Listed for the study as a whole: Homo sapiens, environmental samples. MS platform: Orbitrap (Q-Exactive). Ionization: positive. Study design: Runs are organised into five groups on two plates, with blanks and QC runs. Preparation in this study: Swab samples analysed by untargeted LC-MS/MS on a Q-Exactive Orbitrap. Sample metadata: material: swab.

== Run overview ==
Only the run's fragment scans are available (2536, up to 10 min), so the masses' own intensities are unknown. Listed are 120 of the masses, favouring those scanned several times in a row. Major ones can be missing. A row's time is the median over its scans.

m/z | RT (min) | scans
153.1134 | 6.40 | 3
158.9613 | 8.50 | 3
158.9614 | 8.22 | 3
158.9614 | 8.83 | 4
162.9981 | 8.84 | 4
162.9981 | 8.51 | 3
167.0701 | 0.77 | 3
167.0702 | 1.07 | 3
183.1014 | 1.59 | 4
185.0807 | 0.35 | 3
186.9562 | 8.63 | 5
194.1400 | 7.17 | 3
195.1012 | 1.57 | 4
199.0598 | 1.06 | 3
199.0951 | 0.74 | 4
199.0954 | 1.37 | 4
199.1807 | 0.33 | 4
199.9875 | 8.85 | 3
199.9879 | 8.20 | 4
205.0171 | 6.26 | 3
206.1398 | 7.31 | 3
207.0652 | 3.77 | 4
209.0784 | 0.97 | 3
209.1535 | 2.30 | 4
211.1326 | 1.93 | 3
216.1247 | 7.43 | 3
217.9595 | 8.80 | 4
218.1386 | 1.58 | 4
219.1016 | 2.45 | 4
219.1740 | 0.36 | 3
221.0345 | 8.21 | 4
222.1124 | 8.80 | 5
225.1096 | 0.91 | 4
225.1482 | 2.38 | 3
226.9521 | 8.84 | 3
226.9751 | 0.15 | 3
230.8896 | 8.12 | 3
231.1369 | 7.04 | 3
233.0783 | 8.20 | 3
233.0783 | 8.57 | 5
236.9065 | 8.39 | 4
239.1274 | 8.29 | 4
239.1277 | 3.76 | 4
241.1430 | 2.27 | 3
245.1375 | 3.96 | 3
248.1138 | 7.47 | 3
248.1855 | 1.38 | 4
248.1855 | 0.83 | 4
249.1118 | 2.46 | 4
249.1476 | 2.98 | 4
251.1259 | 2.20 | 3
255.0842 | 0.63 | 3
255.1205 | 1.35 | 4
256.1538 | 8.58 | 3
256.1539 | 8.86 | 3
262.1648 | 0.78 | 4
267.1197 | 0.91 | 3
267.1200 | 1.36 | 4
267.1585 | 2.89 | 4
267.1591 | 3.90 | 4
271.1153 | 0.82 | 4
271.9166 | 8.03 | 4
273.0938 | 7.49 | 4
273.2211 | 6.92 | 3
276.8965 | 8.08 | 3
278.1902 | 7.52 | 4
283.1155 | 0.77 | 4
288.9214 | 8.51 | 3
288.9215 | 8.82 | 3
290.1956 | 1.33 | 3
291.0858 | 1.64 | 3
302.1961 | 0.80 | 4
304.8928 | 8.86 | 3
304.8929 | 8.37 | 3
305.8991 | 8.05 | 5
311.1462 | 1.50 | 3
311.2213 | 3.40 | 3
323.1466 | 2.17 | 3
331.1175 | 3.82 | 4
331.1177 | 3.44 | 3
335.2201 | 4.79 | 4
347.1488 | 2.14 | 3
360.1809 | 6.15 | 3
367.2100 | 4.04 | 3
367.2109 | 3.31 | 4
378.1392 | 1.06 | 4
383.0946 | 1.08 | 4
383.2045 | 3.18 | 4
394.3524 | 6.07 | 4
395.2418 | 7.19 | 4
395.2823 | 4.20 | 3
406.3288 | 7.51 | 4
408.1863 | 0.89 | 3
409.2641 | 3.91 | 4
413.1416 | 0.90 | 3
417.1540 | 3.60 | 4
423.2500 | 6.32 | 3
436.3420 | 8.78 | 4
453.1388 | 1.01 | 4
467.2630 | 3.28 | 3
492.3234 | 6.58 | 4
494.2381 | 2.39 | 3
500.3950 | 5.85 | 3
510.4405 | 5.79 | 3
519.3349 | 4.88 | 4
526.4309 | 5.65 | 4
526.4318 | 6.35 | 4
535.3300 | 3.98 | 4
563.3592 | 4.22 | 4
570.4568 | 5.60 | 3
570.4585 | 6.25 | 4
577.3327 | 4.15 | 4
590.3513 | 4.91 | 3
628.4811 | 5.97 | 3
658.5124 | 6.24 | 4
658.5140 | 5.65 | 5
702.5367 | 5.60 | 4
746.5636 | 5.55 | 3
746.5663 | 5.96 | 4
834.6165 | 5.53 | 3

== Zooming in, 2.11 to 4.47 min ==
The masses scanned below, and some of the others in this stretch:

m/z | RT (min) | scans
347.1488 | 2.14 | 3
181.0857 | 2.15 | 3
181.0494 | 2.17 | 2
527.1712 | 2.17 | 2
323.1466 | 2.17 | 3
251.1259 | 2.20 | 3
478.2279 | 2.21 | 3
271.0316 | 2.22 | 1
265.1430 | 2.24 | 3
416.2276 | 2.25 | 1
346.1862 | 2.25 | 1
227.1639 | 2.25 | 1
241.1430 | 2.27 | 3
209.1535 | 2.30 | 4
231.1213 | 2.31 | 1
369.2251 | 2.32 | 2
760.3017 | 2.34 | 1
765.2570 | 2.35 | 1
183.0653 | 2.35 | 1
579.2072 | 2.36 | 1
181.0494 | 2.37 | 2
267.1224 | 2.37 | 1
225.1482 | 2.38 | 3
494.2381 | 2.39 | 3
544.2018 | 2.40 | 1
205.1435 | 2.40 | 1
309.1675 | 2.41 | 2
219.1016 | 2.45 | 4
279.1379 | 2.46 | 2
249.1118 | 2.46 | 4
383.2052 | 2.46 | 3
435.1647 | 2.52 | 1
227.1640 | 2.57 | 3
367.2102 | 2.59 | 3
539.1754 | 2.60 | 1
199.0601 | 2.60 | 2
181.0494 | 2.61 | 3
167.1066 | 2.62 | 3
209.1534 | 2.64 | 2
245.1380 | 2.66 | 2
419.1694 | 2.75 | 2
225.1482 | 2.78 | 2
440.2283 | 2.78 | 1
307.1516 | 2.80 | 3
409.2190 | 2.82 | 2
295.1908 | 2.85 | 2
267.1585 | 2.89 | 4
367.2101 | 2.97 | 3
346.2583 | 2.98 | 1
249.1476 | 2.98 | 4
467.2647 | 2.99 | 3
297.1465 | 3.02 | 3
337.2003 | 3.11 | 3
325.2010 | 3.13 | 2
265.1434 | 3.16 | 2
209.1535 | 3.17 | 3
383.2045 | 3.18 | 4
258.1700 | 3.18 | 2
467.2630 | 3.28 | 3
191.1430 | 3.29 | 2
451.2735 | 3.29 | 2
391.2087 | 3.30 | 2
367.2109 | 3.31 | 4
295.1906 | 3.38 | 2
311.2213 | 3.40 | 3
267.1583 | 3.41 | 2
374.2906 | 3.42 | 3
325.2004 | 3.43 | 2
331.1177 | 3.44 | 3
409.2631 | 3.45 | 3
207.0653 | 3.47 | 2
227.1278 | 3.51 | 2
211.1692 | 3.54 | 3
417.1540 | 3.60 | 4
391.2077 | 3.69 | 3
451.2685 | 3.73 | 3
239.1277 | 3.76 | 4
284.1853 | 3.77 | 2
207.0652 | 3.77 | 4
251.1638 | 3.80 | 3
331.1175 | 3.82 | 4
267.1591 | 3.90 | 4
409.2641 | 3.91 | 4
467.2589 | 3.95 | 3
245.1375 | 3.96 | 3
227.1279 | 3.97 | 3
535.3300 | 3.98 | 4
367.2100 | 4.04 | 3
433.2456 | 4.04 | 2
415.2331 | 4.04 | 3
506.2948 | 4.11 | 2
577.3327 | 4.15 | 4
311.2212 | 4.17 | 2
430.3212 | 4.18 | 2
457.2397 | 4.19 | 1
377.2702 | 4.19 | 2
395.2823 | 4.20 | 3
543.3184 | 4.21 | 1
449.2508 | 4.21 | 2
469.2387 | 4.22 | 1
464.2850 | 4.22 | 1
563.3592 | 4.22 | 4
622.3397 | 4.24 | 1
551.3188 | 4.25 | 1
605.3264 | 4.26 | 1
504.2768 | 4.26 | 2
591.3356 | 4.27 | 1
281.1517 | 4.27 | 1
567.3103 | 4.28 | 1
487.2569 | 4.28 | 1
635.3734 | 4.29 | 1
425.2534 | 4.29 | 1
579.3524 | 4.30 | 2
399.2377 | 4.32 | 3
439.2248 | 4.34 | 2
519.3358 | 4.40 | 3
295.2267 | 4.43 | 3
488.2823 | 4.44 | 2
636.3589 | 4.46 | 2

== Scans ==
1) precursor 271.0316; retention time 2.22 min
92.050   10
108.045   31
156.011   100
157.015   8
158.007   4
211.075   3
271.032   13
Putatively sulfamethizole (C9H10N4O2S2, [M+H]+): Cc1nnc(NS(=O)(=O)c2ccc(N)cc2)s1.
Assigned peaks: 271.032 = C9H11N4O2S2+ precursor; 156.011 = C6H6NO2S+ (piece *S(=O)(=O)c1ccc(N)cc1); 108.045 = C6H6NO+; 92.050 = C6H6N+ (piece *c1ccc(N)cc1)

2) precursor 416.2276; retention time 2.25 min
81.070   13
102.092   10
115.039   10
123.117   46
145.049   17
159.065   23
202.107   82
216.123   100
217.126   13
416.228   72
C20H34NO8+; most likely C20H33NO8 as [M+H]+. No structure assigned.
Assigned peaks: 416.228 = C20H34NO8+ precursor; 216.123 = C10H18NO4+; 202.107 = C9H16NO4+; 159.065 = C7H11O4+; 145.049 = C6H9O4+; 123.117 = C9H15+; 115.039 = C5H7O3+; 102.092 = C5H12NO+; 81.070 = C6H9+

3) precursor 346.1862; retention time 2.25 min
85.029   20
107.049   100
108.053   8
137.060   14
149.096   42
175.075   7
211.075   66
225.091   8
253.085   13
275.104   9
C16H28NO7+; most likely C16H24O7 as [M+NH4]+. No structure assigned.
Assigned peaks: 175.075 = C11H11O2+; 137.060 = C8H9O2+; 107.049 = C7H7O+; 85.029 = C4H5O2+
Structure candidates for C16H24O7 [M+NH4]+, most likely first: Rhododendrin, CC(CCc1ccc(O)cc1)OC1OC(CO)C(O)C(O)C1O (0.46); CC(O)CCc1ccc(OC2OC(CO)C(O)C(O)C2O)cc1 (0.17); none of these (0.37)

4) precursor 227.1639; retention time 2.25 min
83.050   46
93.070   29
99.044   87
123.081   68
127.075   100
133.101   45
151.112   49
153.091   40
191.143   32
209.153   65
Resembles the [M+H]+ spectrum of 7-methylidene-10-oxo-4-propan-2-ylundec-5-enoic acid (C=C(C=CC(CCC(=O)O)C(C)C)CCC(C)=O, m/z 253.1798); the precursor differs by -C2H2. Likely C13H22O3, observed as [M+H]+. The formula is firmer than the structure.
Assigned peaks: 209.153 = C13H21O2+ loss of H2O; 191.143 = C13H19O+ loss of 2 H2O; 151.112 = C10H15O+ loss of C3H8O2; 127.075 = C7H11O2+; 99.044 = C5H7O2+; 93.070 = C7H9+; 83.050 = C5H7O+

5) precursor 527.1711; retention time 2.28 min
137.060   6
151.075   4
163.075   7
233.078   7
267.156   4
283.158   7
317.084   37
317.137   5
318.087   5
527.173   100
C22H32NaO13+; most likely C22H32O13 as [M+Na]+. No structure assigned.
Assigned peaks: 527.173 = C22H32NaO13+ precursor; 317.084 = C11H18NaO9+; 267.156 = C13H24NaO4+; 233.078 = C11H14NaO4+; 163.075 = C10H11O2+; 151.075 = C9H11O2+; 137.060 = C8H9O2+
Structure candidates for C22H32O13 [M+Na]+, most likely first: COc1cc(C=CCO)cc(OC)c1OC1OC(COC2OCC(O)(CO)C2O)C(O)C(O)C1O (0.17); none of these (0.83)

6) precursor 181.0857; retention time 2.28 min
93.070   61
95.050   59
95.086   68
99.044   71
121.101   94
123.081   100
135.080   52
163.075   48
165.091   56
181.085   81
The ion is C10H13O3+.
Assigned peaks: 181.085 = C10H13O3+ precursor; 163.075 = C10H11O2+ loss of H2O; 99.044 = C5H7O2+ loss of C5H6O; 95.086 = C7H11+ loss of C3H2O3; 95.050 = C6H7O+ loss of C4H6O2; 93.070 = C7H9+ loss of C3H4O3

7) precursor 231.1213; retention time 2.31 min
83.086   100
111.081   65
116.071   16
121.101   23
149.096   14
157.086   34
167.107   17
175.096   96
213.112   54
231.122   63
The ion is C11H19O5+.
Assigned peaks: 231.122 = C11H19O5+ precursor; 213.112 = C11H17O4+ loss of H2O; 175.096 = C8H15O4+ loss of C3H4O; 167.107 = C10H15O2+ loss of CH2O2 + H2O; 157.086 = C8H13O3+ loss of C3H6O2; 111.081 = C7H11O+; 83.086 = C6H11+

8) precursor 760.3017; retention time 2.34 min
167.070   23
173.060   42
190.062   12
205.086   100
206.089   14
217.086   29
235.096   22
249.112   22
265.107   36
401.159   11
[M+NH4]+ of Eleutheroside E (C34H46O18); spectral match. COc1cc(C2OCC3C(c4cc(OC)c(OC5OC(CO)C(O)C(O)C5O)c(OC)c4)OCC23)cc(OC)c1OC1OC(CO)C(O)C(O)C1O Isomers are not excluded. Compound class: Lignans, neolignans and related compounds / Lignan glycosides.
Assigned peaks: 401.159 = C22H25O7+; 265.107 = C14H17O5+; 235.096 = C13H15O4+; 217.086 = C13H13O3+; 205.086 = C12H13O3+; 190.062 = C11H10O3+•; 173.060 = C11H9O2+; 167.070 = C9H11O3+

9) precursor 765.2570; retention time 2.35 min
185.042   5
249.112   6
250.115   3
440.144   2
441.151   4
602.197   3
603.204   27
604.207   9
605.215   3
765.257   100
Appears at about the same time as scan 8, and together they fit one molecule, C34H46O18, as [M+NH4]+ there and [M+Na]+ here. Neutral formula C34H46O18 ([M+Na]+); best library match Eleutheroside E, SMILES COc1cc(C2OCC3C(c4cc(OC)c(OC5OC(CO)C(O)C(O)C5O)c(OC)c4)OCC23)cc(OC)c1OC1OC(CO)C(O)C(O)C1O. Regioisomers cannot be ruled out by MS2.
Assigned peaks: 765.257 = C34H46NaO18+ precursor; 603.204 = C28H36NaO13+; 602.197 = C28H35NaO13+•; 441.151 = C22H26NaO8+; 185.042 = C6H10NaO5+

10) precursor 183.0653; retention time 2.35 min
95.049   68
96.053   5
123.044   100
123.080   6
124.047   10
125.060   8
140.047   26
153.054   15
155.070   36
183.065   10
C9H11O4+; most likely C9H10O4 as [M+H]+. No structure assigned.
Assigned peaks: 183.065 = C9H11O4+ precursor; 155.070 = C8H11O3+ loss of CO; 153.054 = C8H9O3+ loss of CH2O; 140.047 = C7H8O3+•; 125.060 = C7H9O2+ loss of C2H2O2; 123.044 = C7H7O2+ loss of C2H4O2; 95.049 = C6H7O+ loss of C3H4O3
Structure candidates for C9H10O4 [M+H]+, most likely first: Syringaldehyde, COc1cc(C=O)cc(OC)c1O (0.29); 5-hydroxy-2,4-dimethoxybenzaldehyde, COc1cc(OC)c(C=O)cc1O (0.03); 4-hydroxy-2,5-dimethoxybenzaldehyde, COc1cc(C=O)c(OC)cc1O (0.03); none of these (0.65)

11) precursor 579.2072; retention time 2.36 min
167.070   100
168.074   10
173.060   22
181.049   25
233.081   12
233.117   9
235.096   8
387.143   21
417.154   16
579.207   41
The ion is C28H35O13+. Likely class: Lignan glycosides.
Assigned peaks: 579.207 = C28H35O13+ precursor; 417.154 = C22H25O8+; 387.143 = C21H23O7+; 235.096 = C13H15O4+; 233.117 = C14H17O3+; 233.081 = C13H13O4+; 181.049 = C9H9O4+; 173.060 = C11H9O2+; 167.070 = C9H11O3+
Structure candidates for C28H36O14 [M+H-H2O]+, most likely first: COc1cc(C2OCC3(OC4OC(CO)C(O)C(O)C4O)C(c4cc(OC)c(O)c(OC)c4)OCC23)cc(OC)c1O (0.15); none of these (0.85)

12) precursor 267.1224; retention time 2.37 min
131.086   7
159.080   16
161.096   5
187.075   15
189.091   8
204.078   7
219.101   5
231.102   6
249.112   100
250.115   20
C14H19O5+; most likely C14H18O5 as [M+H]+. No structure assigned.
Assigned peaks: 249.112 = C14H17O4+ loss of H2O; 231.102 = C14H15O3+ loss of 2 H2O; 219.101 = C13H15O3+ loss of CH4O2; 189.091 = C12H13O2+ loss of C2H6O3; 187.075 = C12H11O2+; 161.096 = C11H13O+; 159.080 = C11H11O+; 131.086 = C10H11+

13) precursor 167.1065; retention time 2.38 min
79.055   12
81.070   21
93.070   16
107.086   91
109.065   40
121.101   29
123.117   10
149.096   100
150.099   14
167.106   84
The ion is C10H15O2+.
Assigned peaks: 167.106 = C10H15O2+ precursor; 123.117 = C9H15+ loss of CO2; 109.065 = C7H9O+ loss of C3H6O; 107.086 = C8H11+ loss of C2H4O2; 93.070 = C7H9+ loss of C3H6O2; 81.070 = C6H9+ loss of C4H6O2; 79.055 = C6H7+ loss of C4H8O2

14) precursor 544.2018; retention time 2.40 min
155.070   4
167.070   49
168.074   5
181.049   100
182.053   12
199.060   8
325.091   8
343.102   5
C24H34NO13+; most likely C24H30O13 as [M+NH4]+. No structure assigned. Likely class: Tannins.
Assigned peaks: 343.102 = C15H19O9+; 325.091 = C15H17O8+; 199.060 = C9H11O5+; 181.049 = C9H9O4+; 167.070 = C9H11O3+; 155.070 = C8H11O3+
Structure candidates for C24H30O13 [M+NH4]+, most likely first: COc1cc(C(=O)OCC2OC(Oc3c(OC)cc(CO)cc3OC)C(O)C(O)C2O)cc(OC)c1O (in silico) (0.18); COc1cc(COC2OC(COC(=O)c3cc(OC)c(O)c(OC)c3)C(O)C(O)C2O)cc(OC)c1O (in silico) (0.03); none of these (0.79)

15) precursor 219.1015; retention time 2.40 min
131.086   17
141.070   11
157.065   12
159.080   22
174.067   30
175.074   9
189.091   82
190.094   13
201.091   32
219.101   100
The ion is C13H15O3+.
Assigned peaks: 219.101 = C13H15O3+ precursor; 201.091 = C13H13O2+ loss of H2O; 189.091 = C12H13O2+ loss of CH2O; 174.067 = C11H10O2+•; 159.080 = C11H11O+ loss of C2H4O2; 157.065 = C11H9O+ loss of C2H6O2; 141.070 = C11H9+ loss of C2H6O3; 131.086 = C10H11+ loss of C3H4O3

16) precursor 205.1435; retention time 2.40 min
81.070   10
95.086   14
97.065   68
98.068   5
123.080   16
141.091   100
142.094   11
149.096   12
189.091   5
C10H21O4+; most likely C10H20O4 as [M+H]+. No structure assigned.
Assigned peaks: 141.091 = C8H13O2+; 97.065 = C6H9O+; 95.086 = C7H11+; 81.070 = C6H9+

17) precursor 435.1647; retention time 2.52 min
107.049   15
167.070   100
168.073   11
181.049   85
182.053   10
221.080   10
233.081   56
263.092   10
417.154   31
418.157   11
C22H27O9+; most likely C22H26O9 as [M+H]+. No structure assigned.
Assigned peaks: 417.154 = C22H25O8+ loss of H2O; 263.092 = C14H15O5+; 233.081 = C13H13O4+; 221.080 = C12H13O4+; 181.049 = C9H9O4+; 167.070 = C9H11O3+; 107.049 = C7H7O+
Structure candidates for C22H26O9 [M+H]+, most likely first: Ciwujiatone, COc1cc(C(=O)C2COC(c3cc(OC)c(O)c(OC)c3)C2CO)cc(OC)c1O (0.45); COc1cc(C2OCC3C2COC3(O)c2cc(OC)c(O)c(OC)c2)cc(OC)c1O (in silico) (0.03); none of these (0.52)

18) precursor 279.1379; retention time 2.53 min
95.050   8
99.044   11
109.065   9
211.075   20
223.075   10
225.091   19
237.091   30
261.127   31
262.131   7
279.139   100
The ion is C19H19O2+.
Assigned peaks: 279.139 = C19H19O2+ precursor; 261.127 = C19H17O+ loss of H2O; 237.091 = C16H13O2+ loss of C3H6; 225.091 = C15H13O2+ loss of C4H6; 223.075 = C15H11O2+ loss of C4H8; 211.075 = C14H11O2+ loss of C5H8; 109.065 = C7H9O+; 99.044 = C5H7O2+; 95.050 = C6H7O+

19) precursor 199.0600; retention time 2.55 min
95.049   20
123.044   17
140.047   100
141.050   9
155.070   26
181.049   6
Neutral formula C9H10O5 ([M+H]+); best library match Syringic acid, SMILES COc1cc(C(=O)O)cc(OC)c1O.
Assigned peaks: 181.049 = C9H9O4+ loss of H2O; 155.070 = C8H11O3+ loss of CO2; 140.047 = C7H8O3+•; 123.044 = C7H7O2+ loss of C2H4O3; 95.049 = C6H7O+

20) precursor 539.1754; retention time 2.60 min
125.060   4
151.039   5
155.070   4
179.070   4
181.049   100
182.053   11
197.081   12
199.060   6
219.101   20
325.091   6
The ion is C25H31O13+.
Assigned peaks: 325.091 = C15H17O8+; 219.101 = C13H15O3+; 199.060 = C9H11O5+; 197.081 = C10H13O4+; 181.049 = C9H9O4+; 179.070 = C10H11O3+; 155.070 = C8H11O3+; 151.039 = C8H7O3+; 125.060 = C7H9O2+

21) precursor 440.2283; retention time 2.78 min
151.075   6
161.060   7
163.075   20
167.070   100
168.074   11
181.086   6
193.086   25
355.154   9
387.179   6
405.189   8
Tentatively 5,5'-Dimethoxysecoisolariciresinol, COc1cc(CC(CO)C(CO)Cc2cc(OC)c(O)c(OC)c2)cc(OC)c1O (C22H30O8, [M+NH4]+). Likely class: Dibenzylbutane lignans.
Assigned peaks: 387.179 = C22H27O6+ loss of 2 H2O + NH3; 355.154 = C21H23O5+; 193.086 = C11H13O3+; 181.086 = C10H13O3+; 167.070 = C9H11O3+; 163.075 = C10H11O2+; 161.060 = C10H9O2+; 151.075 = C9H11O2+
Structure candidates for C22H30O8 [M+NH4]+, most likely first: 5,5'-Dimethoxysecoisolariciresinol, COc1cc(CC(CO)C(CO)Cc2cc(OC)c(O)c(OC)c2)cc(OC)c1O (0.53); none of these (0.47)

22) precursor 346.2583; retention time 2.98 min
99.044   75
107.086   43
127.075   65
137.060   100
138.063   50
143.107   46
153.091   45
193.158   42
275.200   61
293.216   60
C18H36NO5+; most likely C18H32O5 as [M+NH4]+. No structure assigned.
Assigned peaks: 275.200 = C18H27O2+; 143.107 = C8H15O2+; 137.060 = C8H9O2+; 127.075 = C7H11O2+; 107.086 = C8H11+; 99.044 = C5H7O2+

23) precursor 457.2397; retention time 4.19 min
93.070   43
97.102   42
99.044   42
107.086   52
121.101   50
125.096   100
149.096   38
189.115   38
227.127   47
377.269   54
Ion formula probably C21H38NaO9+. Another ion of the same compound would help confirm this.
Assigned peaks: 227.127 = C12H19O4+; 107.086 = C8H11+; 99.044 = C5H7O2+; 97.102 = C7H13+; 93.070 = C7H9+

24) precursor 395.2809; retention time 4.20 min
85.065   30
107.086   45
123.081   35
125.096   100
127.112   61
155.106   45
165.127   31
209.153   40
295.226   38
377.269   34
By mass alone: 165.127 C11H17O+, 155.106 C9H15O2+, 127.112 C8H15O+, 107.086 C8H11+, 85.065 C5H9O+. Formula: undetermined. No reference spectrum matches. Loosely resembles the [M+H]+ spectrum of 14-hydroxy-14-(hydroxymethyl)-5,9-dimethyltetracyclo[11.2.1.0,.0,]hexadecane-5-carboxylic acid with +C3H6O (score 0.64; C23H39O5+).

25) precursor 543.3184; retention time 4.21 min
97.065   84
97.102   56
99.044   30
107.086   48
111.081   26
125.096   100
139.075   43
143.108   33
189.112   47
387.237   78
By mass alone: 111.081 C7H11O+, 107.086 C8H11+, 99.044 C5H7O2+, 97.102 C7H13+, 97.065 C6H9O+. Formula candidates: C27H48N2O7P+ 0.27; C28H47O10+ 0.11. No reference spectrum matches.

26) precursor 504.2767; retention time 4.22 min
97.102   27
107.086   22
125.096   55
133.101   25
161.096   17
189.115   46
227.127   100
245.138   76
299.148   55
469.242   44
By mass alone: 107.086 C8H11+, 97.102 C7H13+. Formula: undetermined. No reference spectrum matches.

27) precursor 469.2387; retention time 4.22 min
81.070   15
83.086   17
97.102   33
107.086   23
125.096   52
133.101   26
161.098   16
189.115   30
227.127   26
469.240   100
C22H38NaO9+; most likely C22H38O9 as [M+Na]+. No structure assigned. This scan alone may not settle the call.
Assigned peaks: 469.240 = C22H38NaO9+ precursor; 227.127 = C12H19O4+; 107.086 = C8H11+; 97.102 = C7H13+; 83.086 = C6H11+; 81.070 = C6H9+

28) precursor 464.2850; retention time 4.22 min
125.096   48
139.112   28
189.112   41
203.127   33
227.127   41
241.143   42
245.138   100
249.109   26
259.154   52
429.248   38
Comes out with scan 27, and together they fit one molecule, C22H38O9, as [M+Na]+ there and [M+NH4]+ here. So this ion is probably C22H42NO9+.
Assigned peaks: 429.248 = C22H37O8+ loss of H2O + NH3; 259.154 = C13H23O5+; 245.138 = C12H21O5+; 241.143 = C13H21O4+; 227.127 = C12H19O4+; 203.127 = C10H19O4+; 189.112 = C9H17O4+; 139.112 = C9H15O+

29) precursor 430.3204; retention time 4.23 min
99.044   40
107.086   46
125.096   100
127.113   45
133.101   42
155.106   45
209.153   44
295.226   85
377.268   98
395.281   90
By mass alone: 107.086 C8H11+, 99.044 C5H7O2+. Formula: undetermined. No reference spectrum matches.

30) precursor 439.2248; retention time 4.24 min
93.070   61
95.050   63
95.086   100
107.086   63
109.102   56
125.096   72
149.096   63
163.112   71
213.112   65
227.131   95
By mass alone: 109.102 C8H13+, 107.086 C8H11+, 95.086 C7H11+, 95.050 C6H7O+, 93.070 C7H9+. Formula: undetermined. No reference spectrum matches.

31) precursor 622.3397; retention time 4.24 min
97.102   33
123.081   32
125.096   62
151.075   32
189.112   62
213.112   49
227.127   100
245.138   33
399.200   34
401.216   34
By mass alone: 97.102 C7H13+. Formula: undetermined. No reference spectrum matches.

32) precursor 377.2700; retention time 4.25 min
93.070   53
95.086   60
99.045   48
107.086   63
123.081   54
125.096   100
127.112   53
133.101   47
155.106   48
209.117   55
Ion formula probably C23H37O4+. This scan alone may not settle the call.
Assigned peaks: 209.117 = C12H17O3+; 155.106 = C9H15O2+; 127.112 = C8H15O+; 107.086 = C8H11+; 95.086 = C7H11+; 93.070 = C7H9+

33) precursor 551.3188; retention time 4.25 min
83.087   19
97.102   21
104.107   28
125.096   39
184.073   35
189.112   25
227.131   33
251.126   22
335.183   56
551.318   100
By mass alone: 104.107 C5H14NO+, 97.102 C7H13+. Formula: undetermined. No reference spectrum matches.

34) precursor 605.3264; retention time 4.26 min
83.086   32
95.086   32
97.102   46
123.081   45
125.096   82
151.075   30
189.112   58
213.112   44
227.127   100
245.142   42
Ion formula probably C28H49N2O12+. Another ion of the same compound would help confirm this.
Assigned peaks: 245.142 = C15H19NO2+•; 227.127 = C12H19O4+; 213.112 = C11H17O4+; 189.112 = C9H17O4+; 151.075 = C9H11O2+; 97.102 = C7H13+; 95.086 = C7H11+; 83.086 = C6H11+

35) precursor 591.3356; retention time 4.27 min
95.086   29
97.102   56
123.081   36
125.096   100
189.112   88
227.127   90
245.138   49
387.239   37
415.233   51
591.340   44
Ion formula probably C29H51O12+. Another ion of the same compound would help confirm this.
Assigned peaks: 591.340 = C29H51O12+ precursor; 415.233 = C21H35O8+; 387.239 = C20H35O7+; 245.138 = C12H21O5+; 227.127 = C12H19O4+; 189.112 = C9H17O4+; 97.102 = C7H13+; 95.086 = C7H11+

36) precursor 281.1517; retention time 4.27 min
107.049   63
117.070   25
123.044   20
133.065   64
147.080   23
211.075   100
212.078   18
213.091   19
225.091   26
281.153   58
C19H21O2+; most likely C19H20O2 as [M+H]+. No structure assigned.
Assigned peaks: 281.153 = C19H21O2+ precursor; 225.091 = C15H13O2+ loss of C4H8; 213.091 = C14H13O2+ loss of C5H8; 211.075 = C14H11O2+ loss of C5H10; 147.080 = C10H11O+; 133.065 = C9H9O+; 123.044 = C7H7O2+; 117.070 = C9H9+; 107.049 = C7H7O+
Structure candidates for C19H20O2 [M+H]+, most likely first: Oc1ccc2cc1Oc1ccc(cc1)CCCC=CCC2 (0.46); none of these (0.54)

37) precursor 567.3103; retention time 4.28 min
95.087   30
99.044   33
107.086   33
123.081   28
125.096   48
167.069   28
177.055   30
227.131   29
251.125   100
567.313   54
By mass alone: 107.086 C8H11+, 99.044 C5H7O2+. Formula: undetermined. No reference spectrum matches.

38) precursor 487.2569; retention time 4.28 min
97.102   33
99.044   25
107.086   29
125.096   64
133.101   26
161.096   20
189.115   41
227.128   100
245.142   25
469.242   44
By mass alone: 107.086 C8H11+, 99.044 C5H7O2+, 97.102 C7H13+. Formula: undetermined. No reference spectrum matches.

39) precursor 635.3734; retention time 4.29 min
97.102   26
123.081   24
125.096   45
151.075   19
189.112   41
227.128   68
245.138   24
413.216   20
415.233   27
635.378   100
By mass alone: 97.102 C7H13+. Formula: undetermined. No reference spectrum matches.

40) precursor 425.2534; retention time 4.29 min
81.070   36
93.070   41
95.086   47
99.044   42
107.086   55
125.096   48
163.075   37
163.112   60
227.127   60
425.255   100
Ion formula probably C23H37O7+. This scan alone may not settle the call.
Assigned peaks: 425.255 = C23H37O7+ precursor; 227.127 = C12H19O4+; 163.112 = C11H15O+; 163.075 = C10H11O2+; 107.086 = C8H11+; 99.044 = C5H7O2+; 95.086 = C7H11+; 93.070 = C7H9+; 81.070 = C6H9+

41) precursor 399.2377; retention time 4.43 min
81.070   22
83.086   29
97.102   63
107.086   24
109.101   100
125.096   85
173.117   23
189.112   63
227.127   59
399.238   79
C21H35O7+; most likely C21H34O7 as [M+H]+. No structure assigned.
Assigned peaks: 399.238 = C21H35O7+ precursor; 227.127 = C12H19O4+; 189.112 = C9H17O4+; 173.117 = C9H17O3+; 109.101 = C8H13+; 107.086 = C8H11+; 97.102 = C7H13+; 83.086 = C6H11+; 81.070 = C6H9+

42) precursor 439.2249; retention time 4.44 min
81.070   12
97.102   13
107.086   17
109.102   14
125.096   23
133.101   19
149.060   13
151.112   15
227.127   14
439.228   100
By mass alone: 151.112 C10H15O+, 109.102 C8H13+, 107.086 C8H11+, 97.102 C7H13+, 81.070 C6H9+. Formula candidates: C22H35N2O5S+ 0.17. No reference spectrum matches.

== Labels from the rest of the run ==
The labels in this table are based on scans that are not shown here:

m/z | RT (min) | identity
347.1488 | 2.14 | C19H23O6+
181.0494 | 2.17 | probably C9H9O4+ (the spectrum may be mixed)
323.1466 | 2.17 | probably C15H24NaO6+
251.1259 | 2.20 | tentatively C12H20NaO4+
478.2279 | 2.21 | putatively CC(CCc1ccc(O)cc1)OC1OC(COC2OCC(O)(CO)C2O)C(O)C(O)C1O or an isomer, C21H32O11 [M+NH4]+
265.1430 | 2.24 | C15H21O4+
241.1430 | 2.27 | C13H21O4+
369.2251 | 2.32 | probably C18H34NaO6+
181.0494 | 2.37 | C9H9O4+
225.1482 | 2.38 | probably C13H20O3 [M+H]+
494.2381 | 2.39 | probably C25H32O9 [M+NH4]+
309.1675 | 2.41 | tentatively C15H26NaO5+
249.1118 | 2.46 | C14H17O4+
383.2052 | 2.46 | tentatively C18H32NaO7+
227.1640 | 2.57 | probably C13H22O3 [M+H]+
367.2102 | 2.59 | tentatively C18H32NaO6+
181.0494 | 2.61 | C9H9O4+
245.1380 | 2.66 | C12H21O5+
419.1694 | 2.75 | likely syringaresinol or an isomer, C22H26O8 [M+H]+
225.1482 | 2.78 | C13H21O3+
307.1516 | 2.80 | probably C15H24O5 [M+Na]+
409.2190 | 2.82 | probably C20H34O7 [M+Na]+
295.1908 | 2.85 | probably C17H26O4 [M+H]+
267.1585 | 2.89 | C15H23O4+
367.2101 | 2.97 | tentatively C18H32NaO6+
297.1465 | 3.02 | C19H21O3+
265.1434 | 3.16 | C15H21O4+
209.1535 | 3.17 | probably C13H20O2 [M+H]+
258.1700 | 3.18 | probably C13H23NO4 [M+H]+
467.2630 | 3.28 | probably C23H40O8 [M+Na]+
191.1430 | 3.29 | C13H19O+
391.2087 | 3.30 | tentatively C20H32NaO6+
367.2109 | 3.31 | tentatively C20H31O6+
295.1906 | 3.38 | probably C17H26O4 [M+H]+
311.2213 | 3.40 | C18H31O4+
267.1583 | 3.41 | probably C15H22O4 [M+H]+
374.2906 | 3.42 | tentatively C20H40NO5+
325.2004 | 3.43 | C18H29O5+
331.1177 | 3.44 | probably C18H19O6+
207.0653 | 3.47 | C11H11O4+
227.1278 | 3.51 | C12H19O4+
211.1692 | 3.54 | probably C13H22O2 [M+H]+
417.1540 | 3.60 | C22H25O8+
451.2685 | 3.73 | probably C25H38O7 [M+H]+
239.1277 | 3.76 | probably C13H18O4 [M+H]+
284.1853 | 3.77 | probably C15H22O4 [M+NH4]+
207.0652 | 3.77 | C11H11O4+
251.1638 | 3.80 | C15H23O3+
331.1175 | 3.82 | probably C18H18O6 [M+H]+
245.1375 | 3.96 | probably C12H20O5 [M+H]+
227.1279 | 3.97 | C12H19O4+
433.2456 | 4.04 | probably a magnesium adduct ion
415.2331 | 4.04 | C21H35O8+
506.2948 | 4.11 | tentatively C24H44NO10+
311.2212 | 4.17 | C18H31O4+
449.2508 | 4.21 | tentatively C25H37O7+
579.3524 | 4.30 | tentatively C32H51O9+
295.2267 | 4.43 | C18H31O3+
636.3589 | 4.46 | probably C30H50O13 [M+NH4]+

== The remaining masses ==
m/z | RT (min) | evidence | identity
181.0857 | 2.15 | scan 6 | C10H13O3+
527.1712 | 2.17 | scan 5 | probably C22H32O13 [M+Na]+
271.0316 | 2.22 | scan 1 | putatively sulfamethizole, C9H10N4O2S2 [M+H]+, often an added standard
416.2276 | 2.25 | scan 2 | probably C20H33NO8 [M+H]+
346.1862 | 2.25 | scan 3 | probably C16H24O7 [M+NH4]+
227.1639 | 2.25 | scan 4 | probably C13H22O3 [M+H]+
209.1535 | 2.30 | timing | probably [M+H-H2O]+ of the molecule that gives 227.1639 (C13H22O3)
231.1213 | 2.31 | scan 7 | C11H19O5+
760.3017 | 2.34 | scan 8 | putatively Eleutheroside E or an isomer, C34H46O18 [M+NH4]+
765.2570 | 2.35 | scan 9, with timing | probably [M+Na]+ of the molecule that gives 760.3017 (putatively Eleutheroside E or an isomer)
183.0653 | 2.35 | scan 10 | probably C9H10O4 [M+H]+
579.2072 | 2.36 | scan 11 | C28H35O13+
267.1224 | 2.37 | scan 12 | probably C14H18O5 [M+H]+
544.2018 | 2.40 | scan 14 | probably C24H30O13 [M+NH4]+
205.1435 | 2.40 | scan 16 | probably C10H20O4 [M+H]+
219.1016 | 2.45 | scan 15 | C13H15O3+
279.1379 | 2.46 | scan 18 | C19H19O2+
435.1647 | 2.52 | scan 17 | probably C22H26O9 [M+H]+
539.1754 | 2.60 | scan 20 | C25H31O13+
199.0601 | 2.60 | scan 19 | putatively Syringic acid, C9H10O5 [M+H]+
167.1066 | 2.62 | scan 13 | C10H15O2+
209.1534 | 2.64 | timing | probably [M+H-H2O]+ of the molecule that gives 227.1640 (C13H22O3)
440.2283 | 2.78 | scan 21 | tentatively 5,5'-Dimethoxysecoisolariciresinol, C22H30O8 [M+NH4]+
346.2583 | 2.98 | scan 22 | probably C18H32O5 [M+NH4]+
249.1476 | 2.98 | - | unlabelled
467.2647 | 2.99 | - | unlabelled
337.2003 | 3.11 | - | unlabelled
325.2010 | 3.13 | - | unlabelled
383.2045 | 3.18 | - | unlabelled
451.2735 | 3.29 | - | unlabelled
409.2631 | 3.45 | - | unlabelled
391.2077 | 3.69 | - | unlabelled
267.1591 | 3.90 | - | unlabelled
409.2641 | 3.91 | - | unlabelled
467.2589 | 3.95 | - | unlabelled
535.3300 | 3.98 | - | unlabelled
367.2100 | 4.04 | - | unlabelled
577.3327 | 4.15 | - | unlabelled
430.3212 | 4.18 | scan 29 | unlabelled
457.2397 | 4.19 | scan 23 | tentatively C21H38NaO9+
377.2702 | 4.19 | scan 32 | tentatively C23H37O4+
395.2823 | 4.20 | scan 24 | unlabelled
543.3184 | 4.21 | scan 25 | unlabelled
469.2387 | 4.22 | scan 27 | probably C22H38O9 [M+Na]+
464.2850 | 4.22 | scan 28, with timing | probably [M+NH4]+ of the molecule that gives 469.2387 (C22H38O9)
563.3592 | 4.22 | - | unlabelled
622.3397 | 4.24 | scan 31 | unlabelled
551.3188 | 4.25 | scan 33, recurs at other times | unlabelled (perhaps background, or a peak's tail)
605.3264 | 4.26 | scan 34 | tentatively C28H49N2O12+
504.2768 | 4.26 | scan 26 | unlabelled
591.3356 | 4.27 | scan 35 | tentatively C29H51O12+
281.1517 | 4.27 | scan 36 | probably C19H20O2 [M+H]+
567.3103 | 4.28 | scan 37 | unlabelled
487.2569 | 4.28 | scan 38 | unlabelled
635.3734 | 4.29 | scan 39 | unlabelled
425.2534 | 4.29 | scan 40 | tentatively C23H37O7+
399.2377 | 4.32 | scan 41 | probably C21H34O7 [M+H]+
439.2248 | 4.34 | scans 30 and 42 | unlabelled
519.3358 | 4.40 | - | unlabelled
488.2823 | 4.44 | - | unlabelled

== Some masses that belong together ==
- At 2.25 min, 2 masses probably come from one molecule, C13H22O3: 227.1639 [M+H]+ and 209.1535 [M+H-H2O]+.
- At 2.34 min, 2 masses probably come from one molecule, putatively Eleutheroside E or an isomer (C34H46O18): 760.3017 [M+NH4]+ and 765.2570 [M+Na]+.
- At 2.57 min, 2 masses probably come from one molecule, C13H22O3: 227.1640 [M+H]+ and 209.1534 [M+H-H2O]+.
- At 4.22 min, 2 masses probably come from one molecule, C22H38O9: 469.2387 [M+Na]+ and 464.2850 [M+NH4]+.